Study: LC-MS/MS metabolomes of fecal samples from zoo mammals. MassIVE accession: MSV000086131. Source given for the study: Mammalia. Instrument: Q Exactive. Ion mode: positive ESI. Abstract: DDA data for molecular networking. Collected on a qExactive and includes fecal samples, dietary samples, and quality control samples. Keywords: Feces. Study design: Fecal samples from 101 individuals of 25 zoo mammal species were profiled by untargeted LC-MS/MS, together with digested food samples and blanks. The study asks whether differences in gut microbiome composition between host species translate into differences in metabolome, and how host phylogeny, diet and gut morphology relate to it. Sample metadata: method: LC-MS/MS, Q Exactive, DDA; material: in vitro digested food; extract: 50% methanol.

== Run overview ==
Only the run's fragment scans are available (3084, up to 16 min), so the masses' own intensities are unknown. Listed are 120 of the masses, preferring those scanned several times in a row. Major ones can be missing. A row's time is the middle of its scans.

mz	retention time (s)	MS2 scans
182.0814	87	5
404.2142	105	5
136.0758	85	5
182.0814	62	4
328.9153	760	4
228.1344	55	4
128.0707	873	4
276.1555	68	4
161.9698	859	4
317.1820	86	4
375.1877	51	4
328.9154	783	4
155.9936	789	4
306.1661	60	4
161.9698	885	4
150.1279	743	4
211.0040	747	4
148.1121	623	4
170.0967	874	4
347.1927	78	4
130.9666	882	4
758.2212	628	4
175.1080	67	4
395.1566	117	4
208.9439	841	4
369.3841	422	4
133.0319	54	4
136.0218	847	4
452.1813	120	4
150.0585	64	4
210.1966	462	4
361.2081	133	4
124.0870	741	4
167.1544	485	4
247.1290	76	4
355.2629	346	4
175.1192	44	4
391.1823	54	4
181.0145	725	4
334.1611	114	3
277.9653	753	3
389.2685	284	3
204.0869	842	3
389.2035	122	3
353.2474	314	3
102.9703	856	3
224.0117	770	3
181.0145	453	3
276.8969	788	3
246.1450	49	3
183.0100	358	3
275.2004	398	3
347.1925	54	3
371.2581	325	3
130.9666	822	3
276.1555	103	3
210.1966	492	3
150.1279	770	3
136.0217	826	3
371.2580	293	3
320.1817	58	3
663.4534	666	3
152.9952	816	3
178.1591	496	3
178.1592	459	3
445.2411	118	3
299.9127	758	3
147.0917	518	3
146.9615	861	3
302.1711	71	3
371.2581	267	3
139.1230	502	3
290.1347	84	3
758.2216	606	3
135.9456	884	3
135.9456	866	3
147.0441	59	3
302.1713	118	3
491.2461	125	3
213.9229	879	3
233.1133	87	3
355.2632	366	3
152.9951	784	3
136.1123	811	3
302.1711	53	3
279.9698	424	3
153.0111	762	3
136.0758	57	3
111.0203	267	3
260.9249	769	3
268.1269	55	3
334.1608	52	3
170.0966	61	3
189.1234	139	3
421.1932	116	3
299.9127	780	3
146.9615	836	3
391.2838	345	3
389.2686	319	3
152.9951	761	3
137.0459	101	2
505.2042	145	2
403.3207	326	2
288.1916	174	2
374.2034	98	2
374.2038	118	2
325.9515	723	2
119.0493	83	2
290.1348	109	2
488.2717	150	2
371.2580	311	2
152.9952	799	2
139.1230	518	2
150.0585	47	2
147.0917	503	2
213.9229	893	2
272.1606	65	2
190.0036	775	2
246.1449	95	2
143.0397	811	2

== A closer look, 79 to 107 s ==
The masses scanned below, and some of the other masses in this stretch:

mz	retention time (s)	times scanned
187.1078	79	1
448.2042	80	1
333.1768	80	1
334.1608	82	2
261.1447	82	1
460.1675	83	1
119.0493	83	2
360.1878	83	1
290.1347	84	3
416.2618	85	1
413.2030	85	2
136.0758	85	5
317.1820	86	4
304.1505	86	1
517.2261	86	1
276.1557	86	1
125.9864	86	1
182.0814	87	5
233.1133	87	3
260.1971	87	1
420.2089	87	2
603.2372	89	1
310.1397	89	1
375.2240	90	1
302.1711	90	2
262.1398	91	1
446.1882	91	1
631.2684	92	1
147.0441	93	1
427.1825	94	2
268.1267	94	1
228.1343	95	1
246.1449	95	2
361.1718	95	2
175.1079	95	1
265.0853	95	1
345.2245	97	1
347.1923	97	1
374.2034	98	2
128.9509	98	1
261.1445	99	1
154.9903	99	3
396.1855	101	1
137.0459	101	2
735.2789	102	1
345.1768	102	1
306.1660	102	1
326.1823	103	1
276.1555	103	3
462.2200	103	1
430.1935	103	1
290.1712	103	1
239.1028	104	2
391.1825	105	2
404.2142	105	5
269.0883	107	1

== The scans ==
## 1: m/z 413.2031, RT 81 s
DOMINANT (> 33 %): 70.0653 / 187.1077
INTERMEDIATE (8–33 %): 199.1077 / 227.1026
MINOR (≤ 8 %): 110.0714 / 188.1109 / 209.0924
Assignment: C18H29N4O7+; most likely C18H28N4O7 as [M+H]+. No structure assigned.
Candidates for C18H28N4O7 [M+H]+, with the chance of each: CC(NC(=O)C1CCCN1C(=O)C(CCC(=O)O)NC(=O)C1CCCN1)C(=O)O (in silico) 20% | something else 80%
Peaks: 70.0653 C4H8N+ | 110.0714 C5H8N3+ | 187.1077 C8H15N2O3+ | 199.1077 C9H15N2O3+ | 209.0924 C10H13N2O3+ | 227.1026 C10H15N2O4+

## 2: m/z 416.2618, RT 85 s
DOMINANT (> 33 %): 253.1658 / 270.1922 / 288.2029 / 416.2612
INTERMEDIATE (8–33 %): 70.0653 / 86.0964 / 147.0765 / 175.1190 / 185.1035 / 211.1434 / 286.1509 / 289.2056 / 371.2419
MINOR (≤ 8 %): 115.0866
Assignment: [M+H]+ of C17H33N7O5; a weak lead is Ile-Arg-Gln, CCC(C)C(N)C(=O)NC(CCCN=C(N)N)C(=O)NC(CCC(N)=O)C(=O)O or something close to it. Class: Polypeptides.
Peaks: 70.0653 C4H8N+ | 86.0964 C5H12N+ | 115.0866 C5H11N2O+ | 147.0765 C5H11N2O3+ | 175.1190 C6H15N4O2+ | 185.1035 C7H13N4O2+ | 211.1434 C11H19N2O2+ | 253.1658 C12H21N4O2+ | 270.1922 C12H24N5O2+ | 286.1509 C11H20N5O4+ | 288.2029 C12H26N5O3+ | 416.2612 C17H34N7O5+ (precursor)

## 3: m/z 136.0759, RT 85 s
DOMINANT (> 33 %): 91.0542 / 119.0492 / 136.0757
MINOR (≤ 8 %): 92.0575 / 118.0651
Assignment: Ion formula C8H10NO+; adduct and structure open. May be an in-source fragment.
Peaks: 91.0542 C7H7+ (CH3NO lost) | 118.0651 C8H8N+ (H2O lost) | 119.0492 C8H7O+ (NH3 lost) | 136.0757 C8H10NO+ (precursor)

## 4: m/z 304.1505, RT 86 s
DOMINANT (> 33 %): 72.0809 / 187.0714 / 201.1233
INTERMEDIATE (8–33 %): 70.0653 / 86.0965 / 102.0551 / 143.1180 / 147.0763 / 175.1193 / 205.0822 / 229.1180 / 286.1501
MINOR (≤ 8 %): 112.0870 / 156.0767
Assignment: C12H22N3O6+; most likely C12H21N3O6 as [M+H]+. No structure assigned.
Candidates for C12H21N3O6 [M+H]+, with the chance of each: Val-Glu-Gly, CC(C)C(N)C(=O)NC(CCC(=O)O)C(=O)NCC(=O)O 13% | something else 87%
Peaks: 70.0653 C4H8N+ | 72.0809 C4H10N+ | 86.0965 C5H12N+ | 102.0551 C4H8NO2+ | 112.0870 C5H10N3+ | 143.1180 C7H15N2O+ | 147.0763 C5H11N2O3+ | 156.0767 C6H10N3O2+ | 187.0714 C7H11N2O4+ | 201.1233 C9H17N2O3+ | 205.0822 C7H13N2O5+ (C5H9NO lost) | 229.1180 C10H17N2O4+ (C2H5NO2 lost)

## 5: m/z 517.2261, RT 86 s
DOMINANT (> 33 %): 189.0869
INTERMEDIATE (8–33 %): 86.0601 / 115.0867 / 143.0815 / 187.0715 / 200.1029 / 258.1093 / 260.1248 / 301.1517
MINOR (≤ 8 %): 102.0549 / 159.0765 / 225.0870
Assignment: C20H33N6O10+; most likely C20H32N6O10 as [M+H]+. No structure assigned.
Peaks: 86.0601 C4H8NO+ | 102.0549 C4H8NO2+ | 115.0867 C5H11N2O+ | 143.0815 C6H11N2O2+ | 159.0765 C6H11N2O3+ | 187.0715 C7H11N2O4+ | 189.0869 C7H13N2O4+ | 200.1029 C8H14N3O3+ | 225.0870 C10H13N2O4+ | 258.1093 C10H16N3O5+ | 260.1248 C10H18N3O5+

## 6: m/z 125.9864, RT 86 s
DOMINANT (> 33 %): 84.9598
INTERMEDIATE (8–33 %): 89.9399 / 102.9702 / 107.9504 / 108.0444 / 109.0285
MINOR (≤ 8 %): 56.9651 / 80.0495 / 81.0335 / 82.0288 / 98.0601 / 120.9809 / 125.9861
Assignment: Likely calcium adduct ion: CaC3H4NO2+.

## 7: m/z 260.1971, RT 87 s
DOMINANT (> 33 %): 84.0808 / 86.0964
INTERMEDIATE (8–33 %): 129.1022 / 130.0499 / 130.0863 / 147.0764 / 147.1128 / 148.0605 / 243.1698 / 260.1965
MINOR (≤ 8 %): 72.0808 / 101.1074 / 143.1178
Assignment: C12H26N3O3+; most likely C12H25N3O3 as [M+H]+. No structure assigned.
Candidates for C12H25N3O3 [M+H]+, with the chance of each: isoleucyl-lysine, CCC(C)C(N)C(=O)NC(CCCCN)C(=O)O 17% | leucyllysine, CC(C)CC(N)C(=O)NC(CCCCN)C(=O)O 10% | H-Lys-Leu-OH, CC(C)CC(NC(=O)C(N)CCCCN)C(=O)O 4% | Lysyl-Isoleucine, CCC(C)C(NC(=O)C(N)CCCCN)C(=O)O 4% | something else 65%
Peaks: 72.0808 C4H10N+ | 84.0808 C5H10N+ | 86.0964 C5H12N+ | 101.1074 C5H13N2+ | 129.1022 C6H13N2O+ | 130.0499 C5H8NO3+ | 130.0863 C6H12NO2+ | 143.1178 C7H15N2O+ | 147.0764 C5H11N2O3+ | 147.1128 C6H15N2O2+ | 243.1698 C12H23N2O3+ (NH3 lost) | 260.1965 C12H26N3O3+ (precursor)

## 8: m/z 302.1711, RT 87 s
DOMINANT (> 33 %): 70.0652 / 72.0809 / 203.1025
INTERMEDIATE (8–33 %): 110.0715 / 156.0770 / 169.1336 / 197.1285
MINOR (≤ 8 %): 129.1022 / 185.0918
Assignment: [M+H]+ of C13H23N3O5; a weak lead is Val-Pro-Ser, CC(C)C(N)C(=O)N1CCCC1C(=O)NC(CO)C(=O)O or something close to it.
Peaks: 70.0652 C4H8N+ | 72.0809 C4H10N+ | 110.0715 C5H8N3+ | 129.1022 C6H13N2O+ | 156.0770 C6H10N3O2+ | 169.1336 C9H17N2O+ | 185.0918 C8H13N2O3+ | 197.1285 C10H17N2O2+ | 203.1025 C8H15N2O4+ (C5H9NO lost)

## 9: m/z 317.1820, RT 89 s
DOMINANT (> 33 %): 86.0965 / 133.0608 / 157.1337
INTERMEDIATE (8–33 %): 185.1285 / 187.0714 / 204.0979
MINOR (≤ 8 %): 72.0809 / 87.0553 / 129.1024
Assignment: [M+H]+ of C13H24N4O5; a weak lead is Ile-Ala-Asn, CCC(C)C(N)C(=O)NC(C)C(=O)NC(CC(N)=O)C(=O)O or something close to it.
Candidates for C13H24N4O5 [M+H]+, with the chance of each: Ile-Ala-Asn, CCC(C)C(N)C(=O)NC(C)C(=O)NC(CC(N)=O)C(=O)O 41% | something else 59%
Peaks: 72.0809 C4H10N+ | 86.0965 C5H12N+ | 87.0553 C3H7N2O+ | 129.1024 C6H13N2O+ | 133.0608 C4H9N2O3+ | 157.1337 C8H17N2O+ | 185.1285 C9H17N2O2+ | 187.0714 C7H11N2O4+ | 204.0979 C7H14N3O4+

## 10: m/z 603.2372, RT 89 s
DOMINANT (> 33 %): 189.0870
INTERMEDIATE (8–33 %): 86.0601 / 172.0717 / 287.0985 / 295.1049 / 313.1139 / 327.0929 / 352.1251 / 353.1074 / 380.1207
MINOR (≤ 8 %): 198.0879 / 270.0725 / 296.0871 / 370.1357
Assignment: Fragments with one fitting formula: 172.0717 C6H10N3O3+, 86.0601 C4H8NO+.

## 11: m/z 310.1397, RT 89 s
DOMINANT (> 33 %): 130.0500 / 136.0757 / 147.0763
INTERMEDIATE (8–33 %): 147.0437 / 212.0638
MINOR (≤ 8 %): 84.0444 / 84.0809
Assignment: Likely tyrosylglutamine, NC(=O)CCC(NC(=O)C(N)Cc1ccc(O)cc1)C(=O)O or a close isomer (C14H19N3O5, [M+H]+).
Peaks: 84.0444 C4H6NO+ | 84.0809 C5H10N+ | 130.0500 C5H8NO3+ | 136.0757 C8H10NO+ | 147.0437 C9H7O2+ | 147.0763 C5H11N2O3+

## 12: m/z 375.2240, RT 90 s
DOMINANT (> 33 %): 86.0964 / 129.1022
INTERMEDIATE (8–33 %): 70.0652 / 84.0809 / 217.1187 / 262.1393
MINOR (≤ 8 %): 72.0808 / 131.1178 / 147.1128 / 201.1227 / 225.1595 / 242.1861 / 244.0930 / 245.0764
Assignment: [M+H]+ of C16H30N4O6; a weak lead is Asp-Lys-Leu, CC(C)CC(NC(=O)C(CCCCN)NC(=O)C(N)CC(=O)O)C(=O)O or something close to it.
Peaks: 70.0652 C4H8N+ | 72.0808 C4H10N+ | 84.0809 C5H10N+ | 86.0964 C5H12N+ | 129.1022 C6H13N2O+ | 131.1178 C6H15N2O+ | 147.1128 C6H15N2O2+ | 201.1227 C9H17N2O3+ | 217.1187 C9H17N2O4+ | 225.1595 C12H21N2O2+ | 242.1861 C12H24N3O2+ | 244.0930 C9H14N3O5+ | 245.0764 C9H13N2O6+ | 262.1393 C10H20N3O5+

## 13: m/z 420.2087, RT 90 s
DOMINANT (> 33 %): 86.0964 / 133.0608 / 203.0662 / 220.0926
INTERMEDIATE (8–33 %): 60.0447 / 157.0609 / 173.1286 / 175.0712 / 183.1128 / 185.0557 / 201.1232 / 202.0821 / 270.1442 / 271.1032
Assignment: C16H30N5O8+; most likely C16H29N5O8 as [M+H]+. No structure assigned.
Candidates for C16H29N5O8 [M+H]+, with the chance of each: CC(C)CC(N)C(=O)NC(CO)C(=O)NC(CO)C(=O)NC(CC(N)=O)C(=O)O (in silico) 15% | CCC(C)C(N)C(=O)NC(CO)C(=O)NC(CO)C(=O)NC(CC(N)=O)C(=O)O (in silico) 3% | something else 82%
Peaks: 60.0447 C2H6NO+ | 86.0964 C5H12N+ | 133.0608 C4H9N2O3+ | 157.0609 C6H9N2O3+ | 173.1286 C8H17N2O2+ | 175.0712 C6H11N2O4+ | 183.1128 C9H15N2O2+ | 185.0557 C7H9N2O4+ | 201.1232 C9H17N2O3+ | 202.0821 C7H12N3O4+ | 203.0662 C7H11N2O5+ | 220.0926 C7H14N3O5+ | 270.1442 C12H20N3O4+ | 271.1032 C10H15N4O5+

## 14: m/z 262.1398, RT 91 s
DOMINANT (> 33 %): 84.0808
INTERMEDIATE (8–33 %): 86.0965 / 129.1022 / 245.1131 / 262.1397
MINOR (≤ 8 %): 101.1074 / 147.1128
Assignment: C10H20N3O5+; most likely C10H19N3O5 as [M+H]+. No structure assigned.
Peaks: 84.0808 C5H10N+ | 86.0965 C5H12N+ | 101.1074 C5H13N2+ | 129.1022 C6H13N2O+ | 147.1128 C6H15N2O2+ | 245.1131 C10H17N2O5+ (NH3 lost) | 262.1397 C10H20N3O5+ (precursor)

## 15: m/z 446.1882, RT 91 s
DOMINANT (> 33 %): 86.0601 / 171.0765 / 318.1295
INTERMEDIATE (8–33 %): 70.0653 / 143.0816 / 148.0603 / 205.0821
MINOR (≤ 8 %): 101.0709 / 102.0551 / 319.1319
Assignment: C17H28N5O9+; most likely C17H27N5O9 as [M+H]+. No structure assigned.
Candidates for C17H27N5O9 [M+H]+, with the chance of each: CC(NC(=O)CN)C(=O)N1CC(O)CC1C(=O)NCC(=O)NC(CCC(=O)O)C(=O)O (in silico) 11% | something else 89%
Peaks: 70.0653 C4H8N+ | 86.0601 C4H8NO+ | 101.0709 C4H9N2O+ | 102.0551 C4H8NO2+ | 143.0816 C6H11N2O2+ | 148.0603 C5H10NO4+ | 171.0765 C7H11N2O3+ | 205.0821 C7H13N2O5+ | 318.1295 C12H20N3O7+

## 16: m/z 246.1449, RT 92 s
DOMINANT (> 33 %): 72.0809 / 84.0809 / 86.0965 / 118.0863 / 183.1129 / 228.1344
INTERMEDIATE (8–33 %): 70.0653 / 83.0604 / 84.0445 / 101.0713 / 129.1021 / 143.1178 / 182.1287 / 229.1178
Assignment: C10H20N3O4+; most likely C10H19N3O4 as [M+H]+. No structure assigned.
Peaks: 70.0653 C4H8N+ | 72.0809 C4H10N+ | 83.0604 C4H7N2+ | 84.0445 C4H6NO+ | 84.0809 C5H10N+ | 86.0965 C5H12N+ | 101.0713 C4H9N2O+ | 118.0863 C5H12NO2+ | 129.1021 C6H13N2O+ | 143.1178 C7H15N2O+ | 182.1287 C9H16N3O+ (CH2O2 + H2O lost) | 183.1129 C9H15N2O2+ (CH5NO2 lost) | 228.1344 C10H18N3O3+ (H2O lost) | 229.1178 C10H17N2O4+ (NH3 lost)

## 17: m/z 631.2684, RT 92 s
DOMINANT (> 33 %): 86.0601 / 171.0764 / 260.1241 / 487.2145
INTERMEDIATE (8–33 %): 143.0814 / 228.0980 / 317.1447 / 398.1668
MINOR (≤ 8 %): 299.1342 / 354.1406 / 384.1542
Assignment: Fragments with one fitting formula: 171.0764 C7H11N2O3+, 143.0814 C6H11N2O2+, 86.0601 C4H8NO+.

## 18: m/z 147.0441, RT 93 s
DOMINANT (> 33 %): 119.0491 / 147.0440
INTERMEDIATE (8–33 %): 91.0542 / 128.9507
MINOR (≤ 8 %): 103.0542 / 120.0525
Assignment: Ion formula C9H7O2+; adduct and structure open. May be an in-source fragment.
Peaks: 91.0542 C7H7+ (C2O2 lost) | 103.0542 C8H7+ (CO2 lost) | 119.0491 C8H7O+ (CO lost) | 147.0440 C9H7O2+ (precursor)

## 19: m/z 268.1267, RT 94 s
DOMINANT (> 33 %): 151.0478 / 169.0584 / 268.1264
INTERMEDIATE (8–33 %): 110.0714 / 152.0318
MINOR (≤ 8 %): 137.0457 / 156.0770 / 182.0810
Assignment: Appears at about the same time as scan 16, and together they fit one molecule, C10H19N3O4, as [M+H]+ there and [M+Na]+ here. That would make the ion C10H19N3NaO4+.
Candidates for C10H19N3O4 [M+Na]+, with the chance of each: H-Val-Gln-OH, CC(C)C(N)C(=O)NC(CCC(N)=O)C(=O)O 15% | Glutaminyl-Valine, CC(C)C(NC(=O)C(N)CCC(N)=O)C(=O)O 6% | something else 79%
Peaks: 110.0714 C5H8N3+ | 151.0478 C5H8N2NaO2+ | 152.0318 C5H7NNaO3+ | 156.0770 C6H10N3O2+ | 169.0584 C5H10N2NaO3+ (C5H9NO lost) | 182.0810 C9H12NO3+ | 268.1264 C10H19N3NaO4+ (precursor)

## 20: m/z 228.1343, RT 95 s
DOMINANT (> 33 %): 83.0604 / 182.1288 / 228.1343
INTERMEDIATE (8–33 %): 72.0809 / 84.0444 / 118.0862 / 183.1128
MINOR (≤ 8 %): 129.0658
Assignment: Comes out with scan 16, and the two masses fit one molecule, C10H19N3O4, as [M+H]+ there and [M+H-H2O]+ here. The ion is then C10H18N3O3+.
Peaks: 72.0809 C4H10N+ | 83.0604 C4H7N2+ | 84.0444 C4H6NO+ | 118.0862 C5H12NO2+ | 129.0658 C5H9N2O2+ (C5H9NO lost) | 182.1288 C9H16N3O+ (CH2O2 lost) | 183.1128 C9H15N2O2+ (CH3NO lost) | 228.1343 C10H18N3O3+ (precursor)

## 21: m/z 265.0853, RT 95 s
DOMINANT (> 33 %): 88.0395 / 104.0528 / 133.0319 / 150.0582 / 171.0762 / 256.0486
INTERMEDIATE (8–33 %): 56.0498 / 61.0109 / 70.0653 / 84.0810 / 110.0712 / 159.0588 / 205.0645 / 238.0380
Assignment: C9H17N2O5S+; most likely C9H16N2O5S as [M+H]+. No structure assigned. Class: Carboxylic acids and derivatives.
Candidates for C9H16N2O5S [M+H]+, with the chance of each: Asp-Met, CSCCC(NC(=O)C(N)CC(=O)O)C(=O)O 47% | something else 53%
Peaks: 56.0498 C3H6N+ | 61.0109 C2H5S+ | 70.0653 C4H8N+ | 84.0810 C5H10N+ | 88.0395 C3H6NO2+ | 104.0528 C4H10NS+ | 133.0319 C5H9O2S+ | 150.0582 C5H12NO2S+ | 159.0588 C6H11N2OS+ | 171.0762 C7H11N2O3+ (C2H6O2S lost) | 205.0645 C7H13N2O3S+ (C2H4O2 lost)

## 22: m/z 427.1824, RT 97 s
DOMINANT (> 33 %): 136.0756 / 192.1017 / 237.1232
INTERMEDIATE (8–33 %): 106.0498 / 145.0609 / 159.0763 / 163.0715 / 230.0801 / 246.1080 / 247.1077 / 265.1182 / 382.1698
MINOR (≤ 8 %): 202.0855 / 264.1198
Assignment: C18H27N4O8+; most likely C18H26N4O8 as [M+H]+. No structure assigned.
Candidates for C18H26N4O8 [M+H]+, with the chance of each: CC(O)C(NC(=O)C(N)Cc1ccc(O)cc1)C(=O)NCC(=O)NC(CO)C(=O)O (in silico) 21% | something else 79%
Peaks: 106.0498 C3H8NO3+ | 136.0756 C8H10NO+ | 145.0609 C5H9N2O3+ | 159.0763 C6H11N2O3+ | 163.0715 C5H11N2O4+ | 192.1017 C11H14NO2+ | 202.0855 C12H12NO2+ | 237.1232 C12H17N2O3+ | 246.1080 C9H16N3O5+ | 247.1077 C13H15N2O3+ | 264.1198 C9H18N3O6+ | 265.1182 C13H17N2O4+

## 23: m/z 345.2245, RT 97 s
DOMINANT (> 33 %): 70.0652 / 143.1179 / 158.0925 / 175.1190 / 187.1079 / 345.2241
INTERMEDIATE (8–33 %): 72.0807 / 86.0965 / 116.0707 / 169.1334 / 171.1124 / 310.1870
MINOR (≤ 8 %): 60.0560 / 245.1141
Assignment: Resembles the [M+H]+ spectrum of Valylarginine (CC(C)C(N)C(=O)NC(CCCN=C(N)N)C(=O)O, m/z 274.1874); the precursor differs by +C3H5NO. So [M+H]+ of C14H28N6O4. The formula is firmer than the structure.
Peaks: 70.0652 C4H8N+ | 72.0807 C4H10N+ | 86.0965 C5H12N+ | 116.0707 C5H10NO2+ | 143.1179 C7H15N2O+ | 158.0925 C6H12N3O2+ | 175.1190 C6H15N4O2+ | 187.1079 C8H15N2O3+ | 310.1870 C14H24N5O3+ (H2O + NH3 lost) | 345.2241 C14H29N6O4+ (precursor)

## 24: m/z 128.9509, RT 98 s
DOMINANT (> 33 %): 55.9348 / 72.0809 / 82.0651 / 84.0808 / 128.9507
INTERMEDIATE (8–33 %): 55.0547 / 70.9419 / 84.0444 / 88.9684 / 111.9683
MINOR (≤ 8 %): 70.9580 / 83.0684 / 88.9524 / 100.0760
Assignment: No confident match or formula.

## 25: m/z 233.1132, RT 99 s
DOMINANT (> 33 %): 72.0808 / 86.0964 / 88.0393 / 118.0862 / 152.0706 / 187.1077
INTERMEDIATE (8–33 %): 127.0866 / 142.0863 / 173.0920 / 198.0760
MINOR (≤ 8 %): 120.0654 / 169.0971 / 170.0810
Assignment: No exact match. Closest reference: aspartylleucine, CC(C)CC(NC(=O)C(N)CC(=O)O)C(=O)O ([M+H]+ 247.1288), shifted by -14.0157 (-CH2). So [M+H]+ of C9H16N2O5. Reads as one CH2 fewer (demethylated form or lower homolog). The link is tentative.
Peaks: 72.0808 C4H10N+ | 86.0964 C5H12N+ | 88.0393 C3H6NO2+ | 118.0862 C5H12NO2+ | 127.0866 C6H11N2O+ | 142.0863 C7H12NO2+ (C2H5NO3 lost) | 152.0706 C8H10NO2+ | 169.0971 C8H13N2O2+ (CH2O2 + H2O lost) | 170.0810 C8H12NO3+ (CH5NO2 lost) | 173.0920 C7H13N2O3+ (C2H4O2 lost) | 187.1077 C8H15N2O3+ (CH2O2 lost) | 198.0760 C9H12NO4+ (H2O + NH3 lost)

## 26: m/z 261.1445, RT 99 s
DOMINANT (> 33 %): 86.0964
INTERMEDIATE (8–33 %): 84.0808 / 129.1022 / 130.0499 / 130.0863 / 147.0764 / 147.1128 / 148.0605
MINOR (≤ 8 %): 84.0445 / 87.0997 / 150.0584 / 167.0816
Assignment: [M+H]+ of C11H20N2O5. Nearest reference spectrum Leu-Glu, CC(C)CC(N)C(=O)NC(CCC(=O)O)C(=O)O; the fit is partial, so an isomer is as likely.
Peaks: 84.0445 C4H6NO+ | 84.0808 C5H10N+ | 86.0964 C5H12N+ | 129.1022 C6H13N2O+ | 130.0499 C5H8NO3+ | 130.0863 C6H12NO2+ | 147.0764 C5H11N2O3+ | 147.1128 C6H15N2O2+ | 148.0605 C5H10NO4+

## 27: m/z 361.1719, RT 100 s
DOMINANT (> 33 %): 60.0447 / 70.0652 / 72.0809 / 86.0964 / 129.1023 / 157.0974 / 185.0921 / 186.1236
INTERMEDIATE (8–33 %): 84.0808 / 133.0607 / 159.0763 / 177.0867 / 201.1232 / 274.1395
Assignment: C14H25N4O7+; most likely C14H24N4O7 as [M+H]+. No structure assigned.
Peaks: 60.0447 C2H6NO+ | 70.0652 C4H8N+ | 72.0809 C4H10N+ | 84.0808 C5H10N+ | 86.0964 C5H12N+ | 129.1023 C6H13N2O+ | 133.0607 C4H9N2O3+ | 157.0974 C7H13N2O2+ | 159.0763 C6H11N2O3+ | 177.0867 C6H13N2O4+ | 185.0921 C8H13N2O3+ | 186.1236 C8H16N3O2+ | 201.1232 C9H17N2O3+ | 274.1395 C11H20N3O5+ (C3H5NO2 lost)

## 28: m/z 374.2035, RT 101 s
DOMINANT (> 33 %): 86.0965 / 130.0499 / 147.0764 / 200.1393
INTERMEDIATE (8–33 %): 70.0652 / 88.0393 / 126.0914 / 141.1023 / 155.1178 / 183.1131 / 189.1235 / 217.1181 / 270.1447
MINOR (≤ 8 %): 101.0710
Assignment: C15H28N5O6+; most likely C15H27N5O6 as [M+H]+. No structure assigned. Class: Polypeptides.
Candidates for C15H27N5O6 [M+H]+, with the chance of each: Asn-Leu-Gln, CC(C)CC(NC(=O)C(N)CC(N)=O)C(=O)NC(CCC(N)=O)C(=O)O 5% | Asn-Ile-Gln, CCC(C)C(NC(=O)C(N)CC(N)=O)C(=O)NC(CCC(N)=O)C(=O)O 5% | something else 90%
Peaks: 70.0652 C4H8N+ | 86.0965 C5H12N+ | 88.0393 C3H6NO2+ | 101.0710 C4H9N2O+ | 126.0914 C7H12NO+ | 130.0499 C5H8NO3+ | 141.1023 C7H13N2O+ | 147.0764 C5H11N2O3+ | 155.1178 C8H15N2O+ | 183.1131 C9H15N2O2+ | 189.1235 C8H17N2O3+ | 200.1393 C9H18N3O2+ | 217.1181 C9H17N2O4+ | 270.1447 C12H20N3O4+

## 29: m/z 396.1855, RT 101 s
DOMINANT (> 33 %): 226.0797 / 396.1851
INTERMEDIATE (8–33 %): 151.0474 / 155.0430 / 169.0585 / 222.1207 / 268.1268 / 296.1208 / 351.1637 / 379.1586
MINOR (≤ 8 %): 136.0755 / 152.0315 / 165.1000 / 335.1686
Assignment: Appears at about the same time as scan 28, and together they fit one molecule, C15H27N5O6, as [M+H]+ there and [M+Na]+ here. So this ion is probably C15H27N5NaO6+.
Peaks: 136.0755 C8H10NO+ | 151.0474 C5H8N2NaO2+ | 152.0315 C5H7NNaO3+ | 155.0430 C4H8N2NaO3+ | 165.1000 C7H14N2NaO+ | 169.0585 C5H10N2NaO3+ | 222.1207 C9H17N3NaO2+ | 226.0797 C7H13N3NaO4+ | 268.1268 C10H19N3NaO4+ | 296.1208 C11H19N3NaO5+ | 335.1686 C14H24N4NaO4+ (CH3NO2 lost) | 351.1637 C14H24N4NaO5+ (CH3NO lost) | 379.1586 C15H24N4NaO6+ (NH3 lost) | 396.1851 C15H27N5NaO6+ (precursor)

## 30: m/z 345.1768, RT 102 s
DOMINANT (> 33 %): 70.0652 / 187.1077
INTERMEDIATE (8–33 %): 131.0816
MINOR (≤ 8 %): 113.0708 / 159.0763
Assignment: C14H25N4O6+; most likely C14H24N4O6 as [M+H]+. No structure assigned. Class: Polypeptides.
Candidates for C14H24N4O6 [M+H]+, with the chance of each: CC(NC(=O)C1CCCN1C(=O)C(NC(=O)CN)C(C)O)C(=O)O (in silico) 13% | CC(NC(=O)C1CCCN1C(=O)C(C)NC(=O)C(N)CO)C(=O)O (in silico) 5% | CC(N)C(=O)NC(CO)C(=O)N1CCCC1C(=O)NC(C)C(=O)O (in silico) 3% | something else 79%
Peaks: 70.0652 C4H8N+ | 113.0708 C5H9N2O+ | 131.0816 C5H11N2O2+ | 159.0763 C6H11N2O3+ | 187.1077 C8H15N2O3+

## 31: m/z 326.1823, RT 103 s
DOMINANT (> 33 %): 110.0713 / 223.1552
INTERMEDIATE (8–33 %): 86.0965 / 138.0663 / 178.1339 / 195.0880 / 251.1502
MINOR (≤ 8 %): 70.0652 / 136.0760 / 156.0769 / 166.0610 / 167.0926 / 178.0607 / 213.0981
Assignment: C14H24N5O4+; most likely C14H23N5O4 as [M+H]+. No structure assigned.
Peaks: 70.0652 C4H8N+ | 86.0965 C5H12N+ | 110.0713 C5H8N3+ | 136.0760 C8H10NO+ | 138.0663 C6H8N3O+ | 156.0769 C6H10N3O2+ | 166.0610 C7H8N3O2+ | 167.0926 C7H11N4O+ | 178.0607 C8H8N3O2+ | 178.1339 C10H16N3+ | 195.0880 C8H11N4O2+ | 213.0981 C8H13N4O3+ | 223.1552 C11H19N4O+ | 251.1502 C12H19N4O2+ (C2H5NO2 lost)

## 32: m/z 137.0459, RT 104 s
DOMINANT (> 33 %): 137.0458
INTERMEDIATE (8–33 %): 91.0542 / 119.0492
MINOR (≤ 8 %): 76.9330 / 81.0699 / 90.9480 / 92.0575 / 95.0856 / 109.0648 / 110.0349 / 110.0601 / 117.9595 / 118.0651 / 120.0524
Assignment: Ion formula C5H5N4O+; adduct and structure open.

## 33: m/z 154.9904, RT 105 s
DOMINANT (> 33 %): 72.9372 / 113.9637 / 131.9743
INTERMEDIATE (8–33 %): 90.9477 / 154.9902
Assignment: Likely inorganic or metal-containing ion.

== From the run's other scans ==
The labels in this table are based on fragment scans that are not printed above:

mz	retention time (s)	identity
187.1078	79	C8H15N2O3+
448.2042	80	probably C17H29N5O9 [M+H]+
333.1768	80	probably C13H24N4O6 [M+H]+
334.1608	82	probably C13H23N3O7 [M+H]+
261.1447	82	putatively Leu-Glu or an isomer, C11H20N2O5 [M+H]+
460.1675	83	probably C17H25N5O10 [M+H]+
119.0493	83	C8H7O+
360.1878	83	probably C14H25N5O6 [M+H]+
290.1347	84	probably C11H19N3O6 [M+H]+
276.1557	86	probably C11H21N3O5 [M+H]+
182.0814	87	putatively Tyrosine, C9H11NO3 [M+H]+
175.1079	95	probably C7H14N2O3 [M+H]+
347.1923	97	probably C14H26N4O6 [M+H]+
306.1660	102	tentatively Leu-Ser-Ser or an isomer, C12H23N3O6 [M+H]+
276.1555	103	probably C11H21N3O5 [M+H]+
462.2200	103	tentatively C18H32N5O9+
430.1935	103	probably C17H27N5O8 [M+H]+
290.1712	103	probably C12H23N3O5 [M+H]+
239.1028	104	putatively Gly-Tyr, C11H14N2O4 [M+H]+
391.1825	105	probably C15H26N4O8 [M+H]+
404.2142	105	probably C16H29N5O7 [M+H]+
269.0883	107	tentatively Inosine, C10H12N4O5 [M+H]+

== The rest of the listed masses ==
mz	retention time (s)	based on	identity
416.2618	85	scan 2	tentatively Ile-Arg-Gln or an isomer, C17H33N7O5 [M+H]+
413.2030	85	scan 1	probably C18H28N4O7 [M+H]+
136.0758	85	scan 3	C8H10NO+
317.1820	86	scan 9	tentatively Ile-Ala-Asn or an isomer, C13H24N4O5 [M+H]+
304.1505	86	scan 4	probably C12H21N3O6 [M+H]+
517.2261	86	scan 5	probably C20H32N6O10 [M+H]+
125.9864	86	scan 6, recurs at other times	probably a calcium adduct ion (perhaps background, or a peak's tail)
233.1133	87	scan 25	probably C9H16N2O5 [M+H]+
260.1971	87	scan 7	probably C12H25N3O3 [M+H]+
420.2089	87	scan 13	probably C16H29N5O8 [M+H]+
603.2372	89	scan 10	no label
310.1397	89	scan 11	likely tyrosylglutamine or an isomer, C14H19N3O5 [M+H]+
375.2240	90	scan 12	tentatively Asp-Lys-Leu or an isomer, C16H30N4O6 [M+H]+
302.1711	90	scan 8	tentatively Val-Pro-Ser or an isomer, C13H23N3O5 [M+H]+
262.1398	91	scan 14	probably C10H19N3O5 [M+H]+
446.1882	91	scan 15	probably C17H27N5O9 [M+H]+
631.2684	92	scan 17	no label
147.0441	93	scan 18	C9H7O2+
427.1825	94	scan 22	probably C18H26N4O8 [M+H]+
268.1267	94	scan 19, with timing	probably [M+Na]+ of the molecule that gives 246.1449 (C10H19N3O4)
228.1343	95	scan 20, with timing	probably [M+H-H2O]+ of the molecule that gives 246.1449 (C10H19N3O4)
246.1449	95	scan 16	probably C10H19N3O4 [M+H]+
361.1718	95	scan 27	probably C14H24N4O7 [M+H]+
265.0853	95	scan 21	probably C9H16N2O5S [M+H]+
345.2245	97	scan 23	probably C14H28N6O4 [M+H]+
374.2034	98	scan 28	probably C15H27N5O6 [M+H]+
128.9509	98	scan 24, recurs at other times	no label (perhaps background, or a peak's tail)
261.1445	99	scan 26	tentatively Leu-Glu or an isomer, C11H20N2O5 [M+H]+
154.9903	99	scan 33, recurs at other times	probably an inorganic or metal-containing ion (perhaps background, or a peak's tail)
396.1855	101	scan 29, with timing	probably [M+Na]+ of the molecule that gives 374.2034 (C15H27N5O6)
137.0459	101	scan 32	probably C5H5N4O+
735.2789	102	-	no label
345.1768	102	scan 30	probably C14H24N4O6 [M+H]+
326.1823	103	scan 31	probably C14H23N5O4 [M+H]+

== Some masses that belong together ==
- At 95 s, 3 masses probably come from one molecule, C10H19N3O4: 246.1449 [M+H]+, 268.1267 [M+Na]+ and 228.1343 [M+H-H2O]+.
- At 98 s, 2 masses probably come from one molecule, C15H27N5O6: 374.2034 [M+H]+ and 396.1855 [M+Na]+.